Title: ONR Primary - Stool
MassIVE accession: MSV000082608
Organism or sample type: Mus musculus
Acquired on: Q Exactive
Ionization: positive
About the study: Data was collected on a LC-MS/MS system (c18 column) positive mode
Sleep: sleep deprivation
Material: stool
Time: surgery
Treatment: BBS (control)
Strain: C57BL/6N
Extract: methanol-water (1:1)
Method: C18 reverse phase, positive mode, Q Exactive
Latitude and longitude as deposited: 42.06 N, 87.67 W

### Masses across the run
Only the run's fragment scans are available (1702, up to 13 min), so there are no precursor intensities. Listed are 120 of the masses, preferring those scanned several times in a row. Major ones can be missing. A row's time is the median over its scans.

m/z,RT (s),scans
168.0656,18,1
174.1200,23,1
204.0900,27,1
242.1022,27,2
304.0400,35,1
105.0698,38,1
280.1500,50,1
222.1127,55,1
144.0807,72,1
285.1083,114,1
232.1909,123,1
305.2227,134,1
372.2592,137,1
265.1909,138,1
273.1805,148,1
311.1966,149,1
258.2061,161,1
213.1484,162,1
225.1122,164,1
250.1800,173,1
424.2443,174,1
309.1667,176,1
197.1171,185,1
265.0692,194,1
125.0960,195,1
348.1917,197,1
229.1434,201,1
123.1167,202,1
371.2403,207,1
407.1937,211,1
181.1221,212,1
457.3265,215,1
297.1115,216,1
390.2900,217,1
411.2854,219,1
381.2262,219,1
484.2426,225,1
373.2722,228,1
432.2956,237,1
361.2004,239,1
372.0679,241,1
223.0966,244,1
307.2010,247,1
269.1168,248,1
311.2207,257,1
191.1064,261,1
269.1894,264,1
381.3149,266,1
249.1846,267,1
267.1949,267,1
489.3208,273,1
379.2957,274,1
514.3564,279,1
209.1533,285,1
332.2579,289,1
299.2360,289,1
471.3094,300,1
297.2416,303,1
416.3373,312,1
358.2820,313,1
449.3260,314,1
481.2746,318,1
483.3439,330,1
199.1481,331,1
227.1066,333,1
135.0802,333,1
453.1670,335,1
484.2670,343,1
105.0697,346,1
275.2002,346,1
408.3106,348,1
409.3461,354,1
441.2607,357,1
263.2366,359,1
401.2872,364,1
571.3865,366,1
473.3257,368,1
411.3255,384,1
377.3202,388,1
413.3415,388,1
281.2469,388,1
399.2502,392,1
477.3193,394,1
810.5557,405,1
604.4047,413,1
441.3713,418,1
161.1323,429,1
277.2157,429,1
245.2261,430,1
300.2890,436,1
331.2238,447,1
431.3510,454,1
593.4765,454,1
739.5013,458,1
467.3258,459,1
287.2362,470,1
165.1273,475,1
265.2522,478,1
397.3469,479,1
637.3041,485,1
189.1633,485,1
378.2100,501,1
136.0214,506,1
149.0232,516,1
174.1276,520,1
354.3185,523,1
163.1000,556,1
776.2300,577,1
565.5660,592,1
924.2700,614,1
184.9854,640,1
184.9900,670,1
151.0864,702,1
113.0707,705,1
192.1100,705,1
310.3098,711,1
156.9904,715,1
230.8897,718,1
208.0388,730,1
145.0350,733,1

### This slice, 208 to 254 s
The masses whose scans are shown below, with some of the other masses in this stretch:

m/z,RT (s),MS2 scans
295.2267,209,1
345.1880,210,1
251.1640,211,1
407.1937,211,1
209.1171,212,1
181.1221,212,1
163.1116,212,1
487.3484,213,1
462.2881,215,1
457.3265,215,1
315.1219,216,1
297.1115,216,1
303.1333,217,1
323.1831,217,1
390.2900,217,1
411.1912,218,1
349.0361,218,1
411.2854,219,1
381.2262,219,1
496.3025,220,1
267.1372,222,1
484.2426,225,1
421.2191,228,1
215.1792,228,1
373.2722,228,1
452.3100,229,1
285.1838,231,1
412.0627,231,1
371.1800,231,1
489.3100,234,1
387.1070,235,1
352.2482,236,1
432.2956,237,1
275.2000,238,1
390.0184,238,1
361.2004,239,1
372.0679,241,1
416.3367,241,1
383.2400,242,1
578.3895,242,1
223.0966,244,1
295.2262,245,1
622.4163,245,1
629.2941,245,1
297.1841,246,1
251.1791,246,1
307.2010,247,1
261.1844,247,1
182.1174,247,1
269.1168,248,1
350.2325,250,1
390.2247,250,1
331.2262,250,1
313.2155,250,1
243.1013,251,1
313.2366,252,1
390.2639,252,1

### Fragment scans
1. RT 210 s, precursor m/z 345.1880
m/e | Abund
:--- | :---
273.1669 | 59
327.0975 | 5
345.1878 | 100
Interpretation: Ion C15H30NaO7+, likely [M+Na]+ of C15H30O7; structure open.
Chance of each structure for C15H30O7 [M+Na]+:
- 22% CC(O)COC(C)COC(C)COC(C)COCCC(=O)O
- 12% CC(O)COC(C)COC(C)COC(C)COC(C)C(=O)O (in silico)
- 7% CCCCOCCOCCOCCOCCOCCC(=O)O
- 59% none of these
Assigned peaks:
- m/z 273.1669 C12H26NaO5+ loss of C3H4O2
- m/z 345.1878 C15H30NaO7+ precursor

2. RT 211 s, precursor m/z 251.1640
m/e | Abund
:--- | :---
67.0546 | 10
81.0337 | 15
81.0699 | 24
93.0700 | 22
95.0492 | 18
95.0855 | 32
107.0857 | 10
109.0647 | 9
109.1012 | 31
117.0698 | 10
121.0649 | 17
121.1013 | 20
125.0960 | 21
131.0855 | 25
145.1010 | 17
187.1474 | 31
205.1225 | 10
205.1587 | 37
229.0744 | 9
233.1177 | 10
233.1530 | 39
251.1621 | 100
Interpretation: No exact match. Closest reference: 12,15-dihydroxy-7-methyl-8-oxabicyclo[11.3.0]hexadeca-2,10-dien-9-one, CC1CCCC=CC2CC(O)CC2C(O)C=CC(=O)O1 ([M+H-H2O]+ 263.1642), shifted by -12.0000 (-C). Ion formula C15H23O3+. Treat the relationship as a lead only.
Assigned peaks:
- m/z 67.0546 C5H7+
- m/z 81.0337 C5H5O+
- m/z 81.0699 C6H9+
- m/z 93.0700 C7H9+
- m/z 95.0492 C6H7O+
- m/z 95.0855 C7H11+
- m/z 107.0857 C8H11+
- m/z 109.0647 C7H9O+
- m/z 109.1012 C8H13+
- m/z 117.0698 C9H9+
- m/z 121.0649 C8H9O+
- m/z 121.1013 C9H13+
- m/z 131.0855 C10H11+
- m/z 145.1010 C11H13+
- m/z 187.1474 C14H19+ loss of CH2O2 + H2O
- m/z 205.1587 C14H21O+ loss of CH2O2
- m/z 233.1530 C15H21O2+ loss of H2O
- m/z 251.1621 C15H23O3+ precursor

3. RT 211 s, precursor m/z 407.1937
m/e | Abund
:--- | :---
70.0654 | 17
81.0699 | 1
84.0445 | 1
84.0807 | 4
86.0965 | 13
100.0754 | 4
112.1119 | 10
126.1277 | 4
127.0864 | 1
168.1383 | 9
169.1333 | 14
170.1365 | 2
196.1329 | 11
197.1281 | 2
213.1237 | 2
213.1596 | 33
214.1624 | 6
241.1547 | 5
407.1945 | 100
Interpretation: Ion C22H28N2NaO4+, likely [M+Na]+ of C22H28N2O4; structure open. Another ion of the same compound would help confirm this.
Assigned peaks:
- m/z 70.0654 C4H8N+
- m/z 81.0699 C6H9+
- m/z 84.0445 C4H6NO+
- m/z 84.0807 C5H10N+
- m/z 86.0965 C5H12N+
- m/z 100.0754 C5H10NO+
- m/z 112.1119 C7H14N+
- m/z 126.1277 C8H16N+
- m/z 127.0864 C6H11N2O+
- m/z 168.1383 C10H18NO+
- m/z 169.1333 C9H17N2O+
- m/z 196.1329 C11H18NO2+
- m/z 197.1281 C10H17N2O2+
- m/z 213.1237 C10H17N2O3+
- m/z 213.1596 C11H21N2O2+
- m/z 241.1547 C12H21N2O3+
- m/z 407.1945 C22H28N2NaO4+ precursor

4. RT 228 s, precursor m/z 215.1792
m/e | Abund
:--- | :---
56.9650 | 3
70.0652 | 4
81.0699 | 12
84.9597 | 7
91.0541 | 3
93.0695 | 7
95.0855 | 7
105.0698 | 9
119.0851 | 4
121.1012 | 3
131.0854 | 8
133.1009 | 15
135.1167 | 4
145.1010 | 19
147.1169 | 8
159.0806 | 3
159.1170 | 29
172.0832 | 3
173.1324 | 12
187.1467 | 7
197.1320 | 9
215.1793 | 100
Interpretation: Mass differences fit C3H6 to 173.1324, C4H8 to 159.1170, C5H8 to 147.1169. Small ions: 173.1324 C13H17+, 159.1170 C12H15+, 147.1169 C11H15+, 145.1010 C11H13+, 135.1167 C10H15+, 133.1009 C10H13+, 131.0854 C10H11+, 121.1012 C9H13+, 119.0851 C9H11+, 105.0698 C8H9+, 95.0855 C7H11+, 93.0695 C7H9+, 91.0541 C7H7+, 81.0699 C6H9+. No confident formula. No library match.

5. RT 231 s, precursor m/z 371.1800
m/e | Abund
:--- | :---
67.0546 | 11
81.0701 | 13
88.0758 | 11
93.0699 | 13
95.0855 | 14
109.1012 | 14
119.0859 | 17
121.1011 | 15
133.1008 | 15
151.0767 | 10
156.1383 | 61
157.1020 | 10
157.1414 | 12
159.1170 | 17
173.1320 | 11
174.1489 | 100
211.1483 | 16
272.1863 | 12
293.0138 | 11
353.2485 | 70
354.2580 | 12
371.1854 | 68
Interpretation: Small ions: 174.1489 C9H20NO2+, 173.1320 C13H17+, 159.1170 C12H15+, 156.1383 C9H18NO+, 133.1008 C10H13+, 121.1011 C9H13+, 119.0859 C9H11+, 109.1012 C8H13+, 95.0855 C7H11+, 93.0699 C7H9+, 88.0758 C4H10NO+, 81.0701 C6H9+, 67.0546 C5H7+. No confident formula. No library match.

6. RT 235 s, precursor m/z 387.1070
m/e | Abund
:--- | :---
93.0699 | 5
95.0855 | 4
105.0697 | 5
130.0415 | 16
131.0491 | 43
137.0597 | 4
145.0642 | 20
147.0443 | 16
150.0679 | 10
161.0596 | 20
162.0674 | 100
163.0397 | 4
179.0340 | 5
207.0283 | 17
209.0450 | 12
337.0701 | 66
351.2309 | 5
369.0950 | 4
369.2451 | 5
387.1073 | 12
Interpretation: [M+H]+ of Cleomiscosin A (C20H18O8); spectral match. COc1cc(C2Oc3c(OC)cc4ccc(=O)oc4c3OC2CO)ccc1O Isomers are not excluded.
Assigned peaks:
- m/z 105.0697 C8H9+
- m/z 130.0415 C9H6O+•
- m/z 131.0491 C9H7O+
- m/z 137.0597 C8H9O2+
- m/z 145.0642 C10H9O+
- m/z 147.0443 C9H7O2+
- m/z 161.0596 C10H9O2+
- m/z 162.0674 C10H10O2+•
- m/z 163.0397 C9H7O3+
- m/z 179.0340 C9H7O4+
- m/z 207.0283 C10H7O5+
- m/z 209.0450 C10H9O5+
- m/z 337.0701 C19H13O6+
- m/z 387.1073 C20H19O8+ precursor

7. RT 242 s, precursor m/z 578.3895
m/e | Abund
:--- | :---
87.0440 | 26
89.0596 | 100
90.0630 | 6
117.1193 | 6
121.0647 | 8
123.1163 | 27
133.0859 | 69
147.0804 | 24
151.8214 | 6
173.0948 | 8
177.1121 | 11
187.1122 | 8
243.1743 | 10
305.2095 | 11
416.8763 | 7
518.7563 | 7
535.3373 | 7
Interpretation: Small ions: 133.0859 C6H13O3+, 123.1163 C9H15+, 121.0647 C8H9O+, 89.0596 C4H9O2+, 87.0440 C4H7O2+. Often a marker: 133.0859 (polyethylene glycol unit), 89.0596 (polyethylene glycol unit); isomers are possible. No confident formula. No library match.

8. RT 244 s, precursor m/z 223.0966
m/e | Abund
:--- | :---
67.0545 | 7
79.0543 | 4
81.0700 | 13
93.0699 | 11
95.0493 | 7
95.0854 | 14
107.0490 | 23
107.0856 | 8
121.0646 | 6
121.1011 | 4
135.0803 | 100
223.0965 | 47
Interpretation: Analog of 1-Oxo-ibuprofen (CC(C)C(=O)c1ccc(C(C)C(=O)O)cc1); mass difference +1.9793, +O -CH2. So [M+H]+ of C12H14O4. Treat the relationship as a lead only.
Assigned peaks:
- m/z 67.0545 C5H7+
- m/z 79.0543 C6H7+
- m/z 81.0700 C6H9+
- m/z 93.0699 C7H9+
- m/z 95.0493 C6H7O+
- m/z 95.0854 C7H11+
- m/z 107.0490 C7H7O+
- m/z 107.0856 C8H11+
- m/z 121.0646 C8H9O+
- m/z 121.1011 C9H13+
- m/z 135.0803 C9H11O+ loss of C3H4O3
- m/z 223.0965 C12H15O4+ precursor

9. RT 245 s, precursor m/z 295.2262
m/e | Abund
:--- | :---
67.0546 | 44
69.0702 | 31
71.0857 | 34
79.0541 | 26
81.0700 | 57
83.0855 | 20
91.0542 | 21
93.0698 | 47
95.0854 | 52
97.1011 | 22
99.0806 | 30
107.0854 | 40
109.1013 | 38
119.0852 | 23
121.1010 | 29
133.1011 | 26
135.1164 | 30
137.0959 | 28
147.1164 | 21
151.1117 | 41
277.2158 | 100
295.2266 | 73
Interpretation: Composition C18H31O3+; not identified further.
Assigned peaks:
- m/z 67.0546 C5H7+
- m/z 69.0702 C5H9+
- m/z 71.0857 C5H11+
- m/z 79.0541 C6H7+
- m/z 81.0700 C6H9+
- m/z 83.0855 C6H11+
- m/z 91.0542 C7H7+
- m/z 93.0698 C7H9+
- m/z 95.0854 C7H11+
- m/z 97.1011 C7H13+
- m/z 99.0806 C6H11O+
- m/z 107.0854 C8H11+
- m/z 109.1013 C8H13+
- m/z 119.0852 C9H11+
- m/z 121.1010 C9H13+
- m/z 133.1011 C10H13+
- m/z 135.1164 C10H15+
- m/z 137.0959 C9H13O+
- m/z 147.1164 C11H15+
- m/z 151.1117 C10H15O+
- m/z 277.2158 C18H29O2+ loss of H2O
- m/z 295.2266 C18H31O3+ precursor

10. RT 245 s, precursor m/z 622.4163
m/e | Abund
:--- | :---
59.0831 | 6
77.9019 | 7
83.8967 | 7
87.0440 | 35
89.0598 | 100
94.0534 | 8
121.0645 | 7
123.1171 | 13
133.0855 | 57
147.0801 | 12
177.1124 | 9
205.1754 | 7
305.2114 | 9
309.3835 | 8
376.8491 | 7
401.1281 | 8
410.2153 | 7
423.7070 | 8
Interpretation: Small ions: 123.1171 C9H15+, 121.0645 C8H9O+, 89.0598 C4H9O2+, 87.0440 C4H7O2+. Often a marker: 89.0598 (polyethylene glycol unit); isomers are possible. No confident formula. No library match.

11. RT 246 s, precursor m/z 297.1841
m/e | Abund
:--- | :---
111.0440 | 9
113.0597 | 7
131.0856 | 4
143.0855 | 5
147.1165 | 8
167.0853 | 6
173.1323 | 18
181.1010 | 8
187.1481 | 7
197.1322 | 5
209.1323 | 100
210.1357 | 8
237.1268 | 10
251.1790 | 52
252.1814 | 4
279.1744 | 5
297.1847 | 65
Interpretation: Ion C20H25O2+, likely [M+H]+ of C20H24O2; structure open.
Chance of each structure for C20H24O2 [M+H]+:
- 44% CC(C)c1ccc2c(c1)CCC1C3=C(CCC21C)C(=O)OC3
- 56% none of these
Assigned peaks:
- m/z 111.0440 C6H7O2+
- m/z 113.0597 C6H9O2+
- m/z 131.0856 C10H11+
- m/z 143.0855 C11H11+
- m/z 147.1165 C11H15+
- m/z 167.0853 C13H11+
- m/z 173.1323 C13H17+
- m/z 181.1010 C14H13+
- m/z 187.1481 C14H19+
- m/z 197.1322 C15H17+
- m/z 209.1323 C16H17+ loss of C4H8O2
- m/z 237.1268 C17H17O+ loss of C3H8O
- m/z 251.1790 C19H23+ loss of CH2O2
- m/z 279.1744 C20H23O+ loss of H2O
- m/z 297.1847 C20H25O2+ precursor

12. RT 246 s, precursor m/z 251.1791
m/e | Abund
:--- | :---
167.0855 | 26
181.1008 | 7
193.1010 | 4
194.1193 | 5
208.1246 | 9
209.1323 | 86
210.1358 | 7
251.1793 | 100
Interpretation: Composition C19H23+; not identified further.
Assigned peaks:
- m/z 167.0855 C13H11+ loss of C6H12
- m/z 181.1008 C14H13+ loss of C5H10
- m/z 193.1010 C15H13+ loss of C4H10
- m/z 208.1246 C16H16+•
- m/z 209.1323 C16H17+ loss of C3H6
- m/z 251.1793 C19H23+ precursor

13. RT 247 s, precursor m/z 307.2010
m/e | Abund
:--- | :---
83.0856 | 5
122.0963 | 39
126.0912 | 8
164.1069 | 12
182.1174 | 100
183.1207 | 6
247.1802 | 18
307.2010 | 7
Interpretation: Tentative composition C17H27N2O3+.
Assigned peaks:
- m/z 83.0856 C6H11+
- m/z 122.0963 C8H12N+
- m/z 126.0912 C7H12NO+
- m/z 164.1069 C10H14NO+
- m/z 182.1174 C10H16NO2+
- m/z 247.1802 C15H23N2O+ loss of C2H4O2
- m/z 307.2010 C17H27N2O3+ precursor

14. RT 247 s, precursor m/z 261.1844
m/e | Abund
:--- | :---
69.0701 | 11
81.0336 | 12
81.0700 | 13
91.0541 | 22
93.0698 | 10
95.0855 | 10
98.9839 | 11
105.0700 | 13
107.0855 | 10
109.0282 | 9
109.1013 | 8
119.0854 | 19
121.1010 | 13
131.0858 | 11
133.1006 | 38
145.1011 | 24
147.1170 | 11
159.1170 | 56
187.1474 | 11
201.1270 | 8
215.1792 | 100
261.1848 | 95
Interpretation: Composition C17H25O2+; not identified further.
Assigned peaks:
- m/z 69.0701 C5H9+
- m/z 81.0336 C5H5O+
- m/z 81.0700 C6H9+
- m/z 91.0541 C7H7+
- m/z 93.0698 C7H9+
- m/z 95.0855 C7H11+
- m/z 105.0700 C8H9+
- m/z 107.0855 C8H11+
- m/z 109.0282 C6H5O2+
- m/z 109.1013 C8H13+
- m/z 119.0854 C9H11+
- m/z 121.1010 C9H13+
- m/z 131.0858 C10H11+
- m/z 133.1006 C10H13+
- m/z 145.1011 C11H13+
- m/z 147.1170 C11H15+
- m/z 159.1170 C12H15+
- m/z 187.1474 C14H19+ loss of C3H6O2
- m/z 201.1270 C14H17O+ loss of C3H8O
- m/z 215.1792 C16H23+ loss of CH2O2
- m/z 261.1848 C17H25O2+ precursor

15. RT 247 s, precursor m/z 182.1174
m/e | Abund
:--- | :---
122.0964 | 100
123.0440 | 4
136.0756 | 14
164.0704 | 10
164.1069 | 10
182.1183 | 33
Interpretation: Composition C10H16NO2+; not identified further.
Assigned peaks:
- m/z 122.0964 C8H12N+ loss of C2H4O2
- m/z 123.0440 C7H7O2+ loss of C3H9N
- m/z 136.0756 C8H10NO+ loss of C2H6O
- m/z 164.1069 C10H14NO+ loss of H2O
- m/z 182.1183 C10H16NO2+ precursor

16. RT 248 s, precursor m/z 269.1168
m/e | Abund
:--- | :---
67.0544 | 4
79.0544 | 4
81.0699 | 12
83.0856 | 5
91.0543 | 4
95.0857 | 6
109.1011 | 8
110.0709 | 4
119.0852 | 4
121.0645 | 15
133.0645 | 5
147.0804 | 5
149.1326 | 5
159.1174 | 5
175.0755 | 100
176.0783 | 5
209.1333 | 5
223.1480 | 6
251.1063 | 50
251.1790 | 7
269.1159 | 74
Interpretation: Composition C17H17O3+; not identified further.
Assigned peaks:
- m/z 67.0544 C5H7+
- m/z 79.0544 C6H7+
- m/z 81.0699 C6H9+
- m/z 83.0856 C6H11+
- m/z 91.0543 C7H7+
- m/z 95.0857 C7H11+
- m/z 119.0852 C9H11+
- m/z 121.0645 C8H9O+
- m/z 133.0645 C9H9O+
- m/z 147.0804 C10H11O+
- m/z 175.0755 C11H11O2+ loss of C6H6O
- m/z 251.1063 C17H15O2+ loss of H2O
- m/z 269.1159 C17H17O3+ precursor

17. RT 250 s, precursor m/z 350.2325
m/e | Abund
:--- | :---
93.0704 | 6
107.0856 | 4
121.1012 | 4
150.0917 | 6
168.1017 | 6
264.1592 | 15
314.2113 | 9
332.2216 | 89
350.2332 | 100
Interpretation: Composition C20H32NO4+; not identified further.
Assigned peaks:
- m/z 93.0704 C7H9+
- m/z 107.0856 C8H11+
- m/z 121.1012 C9H13+
- m/z 150.0917 C9H12NO+
- m/z 168.1017 C9H14NO2+
- m/z 264.1592 C15H22NO3+ loss of C5H10O
- m/z 314.2113 C20H28NO2+ loss of 2 H2O
- m/z 332.2216 C20H30NO3+ loss of H2O
- m/z 350.2332 C20H32NO4+ precursor

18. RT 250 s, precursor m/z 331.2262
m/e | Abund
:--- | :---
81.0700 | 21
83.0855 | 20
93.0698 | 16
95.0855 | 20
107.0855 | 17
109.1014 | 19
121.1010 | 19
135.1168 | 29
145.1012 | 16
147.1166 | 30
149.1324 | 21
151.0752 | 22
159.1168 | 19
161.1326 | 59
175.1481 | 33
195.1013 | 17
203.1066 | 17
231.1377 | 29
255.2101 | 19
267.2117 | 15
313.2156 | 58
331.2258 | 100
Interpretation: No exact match. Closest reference: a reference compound, CC(CC(=O)O)C1CCC2C3CC(O)C4CC(O)CCC4(C)C3CCC12C ([M+H-H2O]+ 361.2737), shifted by -30.0470 (-C2H6). Ion formula C21H31O3+. Treat the relationship as a lead only.
Assigned peaks:
- m/z 95.0855 C7H11+
- m/z 107.0855 C8H11+
- m/z 109.1014 C8H13+
- m/z 121.1010 C9H13+
- m/z 135.1168 C10H15+
- m/z 145.1012 C11H13+
- m/z 147.1166 C11H15+
- m/z 149.1324 C11H17+
- m/z 151.0752 C9H11O2+
- m/z 159.1168 C12H15+
- m/z 161.1326 C12H17+
- m/z 175.1481 C13H19+
- m/z 203.1066 C13H15O2+
- m/z 231.1377 C15H19O2+
- m/z 313.2156 C21H29O2+ loss of H2O
- m/z 331.2258 C21H31O3+ precursor

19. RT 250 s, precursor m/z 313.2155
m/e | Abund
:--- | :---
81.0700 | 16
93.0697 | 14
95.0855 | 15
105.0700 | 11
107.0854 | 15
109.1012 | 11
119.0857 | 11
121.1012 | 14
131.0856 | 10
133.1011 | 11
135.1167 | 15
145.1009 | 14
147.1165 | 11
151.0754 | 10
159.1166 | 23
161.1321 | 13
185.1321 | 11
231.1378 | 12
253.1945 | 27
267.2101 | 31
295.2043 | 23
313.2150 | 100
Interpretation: Composition C21H29O2+; not identified further.
Assigned peaks:
- m/z 81.0700 C6H9+
- m/z 93.0697 C7H9+
- m/z 95.0855 C7H11+
- m/z 105.0700 C8H9+
- m/z 107.0854 C8H11+
- m/z 109.1012 C8H13+
- m/z 119.0857 C9H11+
- m/z 121.1012 C9H13+
- m/z 131.0856 C10H11+
- m/z 133.1011 C10H13+
- m/z 135.1167 C10H15+
- m/z 145.1009 C11H13+
- m/z 147.1165 C11H15+
- m/z 151.0754 C9H11O2+
- m/z 159.1166 C12H15+
- m/z 161.1321 C12H17+
- m/z 185.1321 C14H17+
- m/z 231.1378 C15H19O2+ loss of C6H10
- m/z 253.1945 C19H25+ loss of C2H4O2
- m/z 267.2101 C20H27+ loss of CH2O2
- m/z 295.2043 C21H27O+ loss of H2O
- m/z 313.2150 C21H29O2+ precursor

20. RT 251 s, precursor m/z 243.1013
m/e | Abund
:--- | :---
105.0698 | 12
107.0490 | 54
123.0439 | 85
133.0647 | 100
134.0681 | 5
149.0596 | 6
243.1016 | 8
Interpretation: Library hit: Equol; C15H14O3; [M+H]+; c1(C2COc3cc(O)ccc3C2)ccc(O)cc1. A positional isomer or stereoisomer could give the same spectrum.
Assigned peaks:
- m/z 105.0698 C8H9+
- m/z 107.0490 C7H7O+ hydroxybenzyl
- m/z 123.0439 C7H7O2+
- m/z 133.0647 C9H9O+
- m/z 149.0596 C9H9O2+ (piece *C1COc2cc(O)ccc2C1)
- m/z 243.1016 C15H15O3+ precursor

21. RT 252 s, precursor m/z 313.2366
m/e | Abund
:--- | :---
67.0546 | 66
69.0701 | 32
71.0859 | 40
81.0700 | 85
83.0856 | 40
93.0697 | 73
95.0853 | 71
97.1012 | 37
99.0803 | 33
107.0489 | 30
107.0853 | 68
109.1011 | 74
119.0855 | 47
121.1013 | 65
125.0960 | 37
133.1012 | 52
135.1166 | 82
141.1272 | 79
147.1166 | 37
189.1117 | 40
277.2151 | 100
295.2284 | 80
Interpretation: Level 3: related to FA 18:2;O, with +O (+15.9949 Da). Ion C18H33O4+, neutral C18H32O4. Probably an extra oxygen (hydroxylated or oxidized form); the site is not known. The formula is firmer than the structure.
Assigned peaks:
- m/z 67.0546 C5H7+
- m/z 69.0701 C5H9+
- m/z 71.0859 C5H11+
- m/z 81.0700 C6H9+
- m/z 83.0856 C6H11+
- m/z 93.0697 C7H9+
- m/z 95.0853 C7H11+
- m/z 97.1012 C7H13+
- m/z 99.0803 C6H11O+
- m/z 107.0489 C7H7O+
- m/z 107.0853 C8H11+
- m/z 109.1011 C8H13+
- m/z 119.0855 C9H11+
- m/z 121.1013 C9H13+
- m/z 125.0960 C8H13O+
- m/z 133.1012 C10H13+
- m/z 135.1166 C10H15+
- m/z 147.1166 C11H15+
- m/z 189.1117 C9H17O4+
- m/z 277.2151 C18H29O2+ loss of 2 H2O

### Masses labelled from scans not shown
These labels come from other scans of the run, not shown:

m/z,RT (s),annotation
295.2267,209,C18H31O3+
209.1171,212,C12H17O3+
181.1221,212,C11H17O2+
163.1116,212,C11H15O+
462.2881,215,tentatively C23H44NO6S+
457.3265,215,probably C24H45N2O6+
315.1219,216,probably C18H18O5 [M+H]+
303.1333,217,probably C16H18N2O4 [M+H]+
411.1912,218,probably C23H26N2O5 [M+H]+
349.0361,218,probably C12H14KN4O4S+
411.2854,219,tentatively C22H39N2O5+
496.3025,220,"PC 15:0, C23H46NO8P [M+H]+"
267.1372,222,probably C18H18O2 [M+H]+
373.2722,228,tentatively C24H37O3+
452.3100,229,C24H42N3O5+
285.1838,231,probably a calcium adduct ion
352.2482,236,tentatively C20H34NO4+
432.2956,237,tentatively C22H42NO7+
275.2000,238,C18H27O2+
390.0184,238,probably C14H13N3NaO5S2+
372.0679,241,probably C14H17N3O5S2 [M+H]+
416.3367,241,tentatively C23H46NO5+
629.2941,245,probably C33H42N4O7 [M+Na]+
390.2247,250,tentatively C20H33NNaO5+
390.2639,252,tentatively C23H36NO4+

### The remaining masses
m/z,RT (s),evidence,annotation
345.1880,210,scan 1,probably C15H30O7 [M+Na]+
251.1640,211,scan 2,C15H23O3+
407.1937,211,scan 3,probably C22H28N2O4 [M+Na]+
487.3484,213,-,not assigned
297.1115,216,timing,probably [M+H-H2O]+ of the molecule that gives 315.1219 (C18H18O5)
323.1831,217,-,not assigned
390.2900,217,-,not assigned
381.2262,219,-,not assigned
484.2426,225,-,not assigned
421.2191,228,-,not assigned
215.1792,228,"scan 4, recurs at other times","not assigned (perhaps background, or a peak's tail)"
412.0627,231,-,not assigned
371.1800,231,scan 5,not assigned
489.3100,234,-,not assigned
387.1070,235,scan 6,"putatively Cleomiscosin A, C20H18O8 [M+H]+"
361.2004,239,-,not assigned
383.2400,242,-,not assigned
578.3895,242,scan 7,not assigned
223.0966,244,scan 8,probably C12H14O4 [M+H]+
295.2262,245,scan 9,C18H31O3+
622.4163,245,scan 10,not assigned
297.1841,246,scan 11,probably C20H24O2 [M+H]+
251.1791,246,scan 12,C19H23+
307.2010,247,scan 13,tentatively C17H27N2O3+
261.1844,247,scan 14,C17H25O2+
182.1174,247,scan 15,C10H16NO2+
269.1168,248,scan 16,C17H17O3+
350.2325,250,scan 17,C20H32NO4+
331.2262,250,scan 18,C21H31O3+
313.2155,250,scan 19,C21H29O2+
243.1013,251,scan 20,"putatively Equol, C15H14O3 [M+H]+"
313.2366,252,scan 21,C18H33O4+

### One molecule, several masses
- At 216 s, 2 masses probably come from one molecule, C18H18O5: 315.1219 [M+H]+ and 297.1115 [M+H-H2O]+.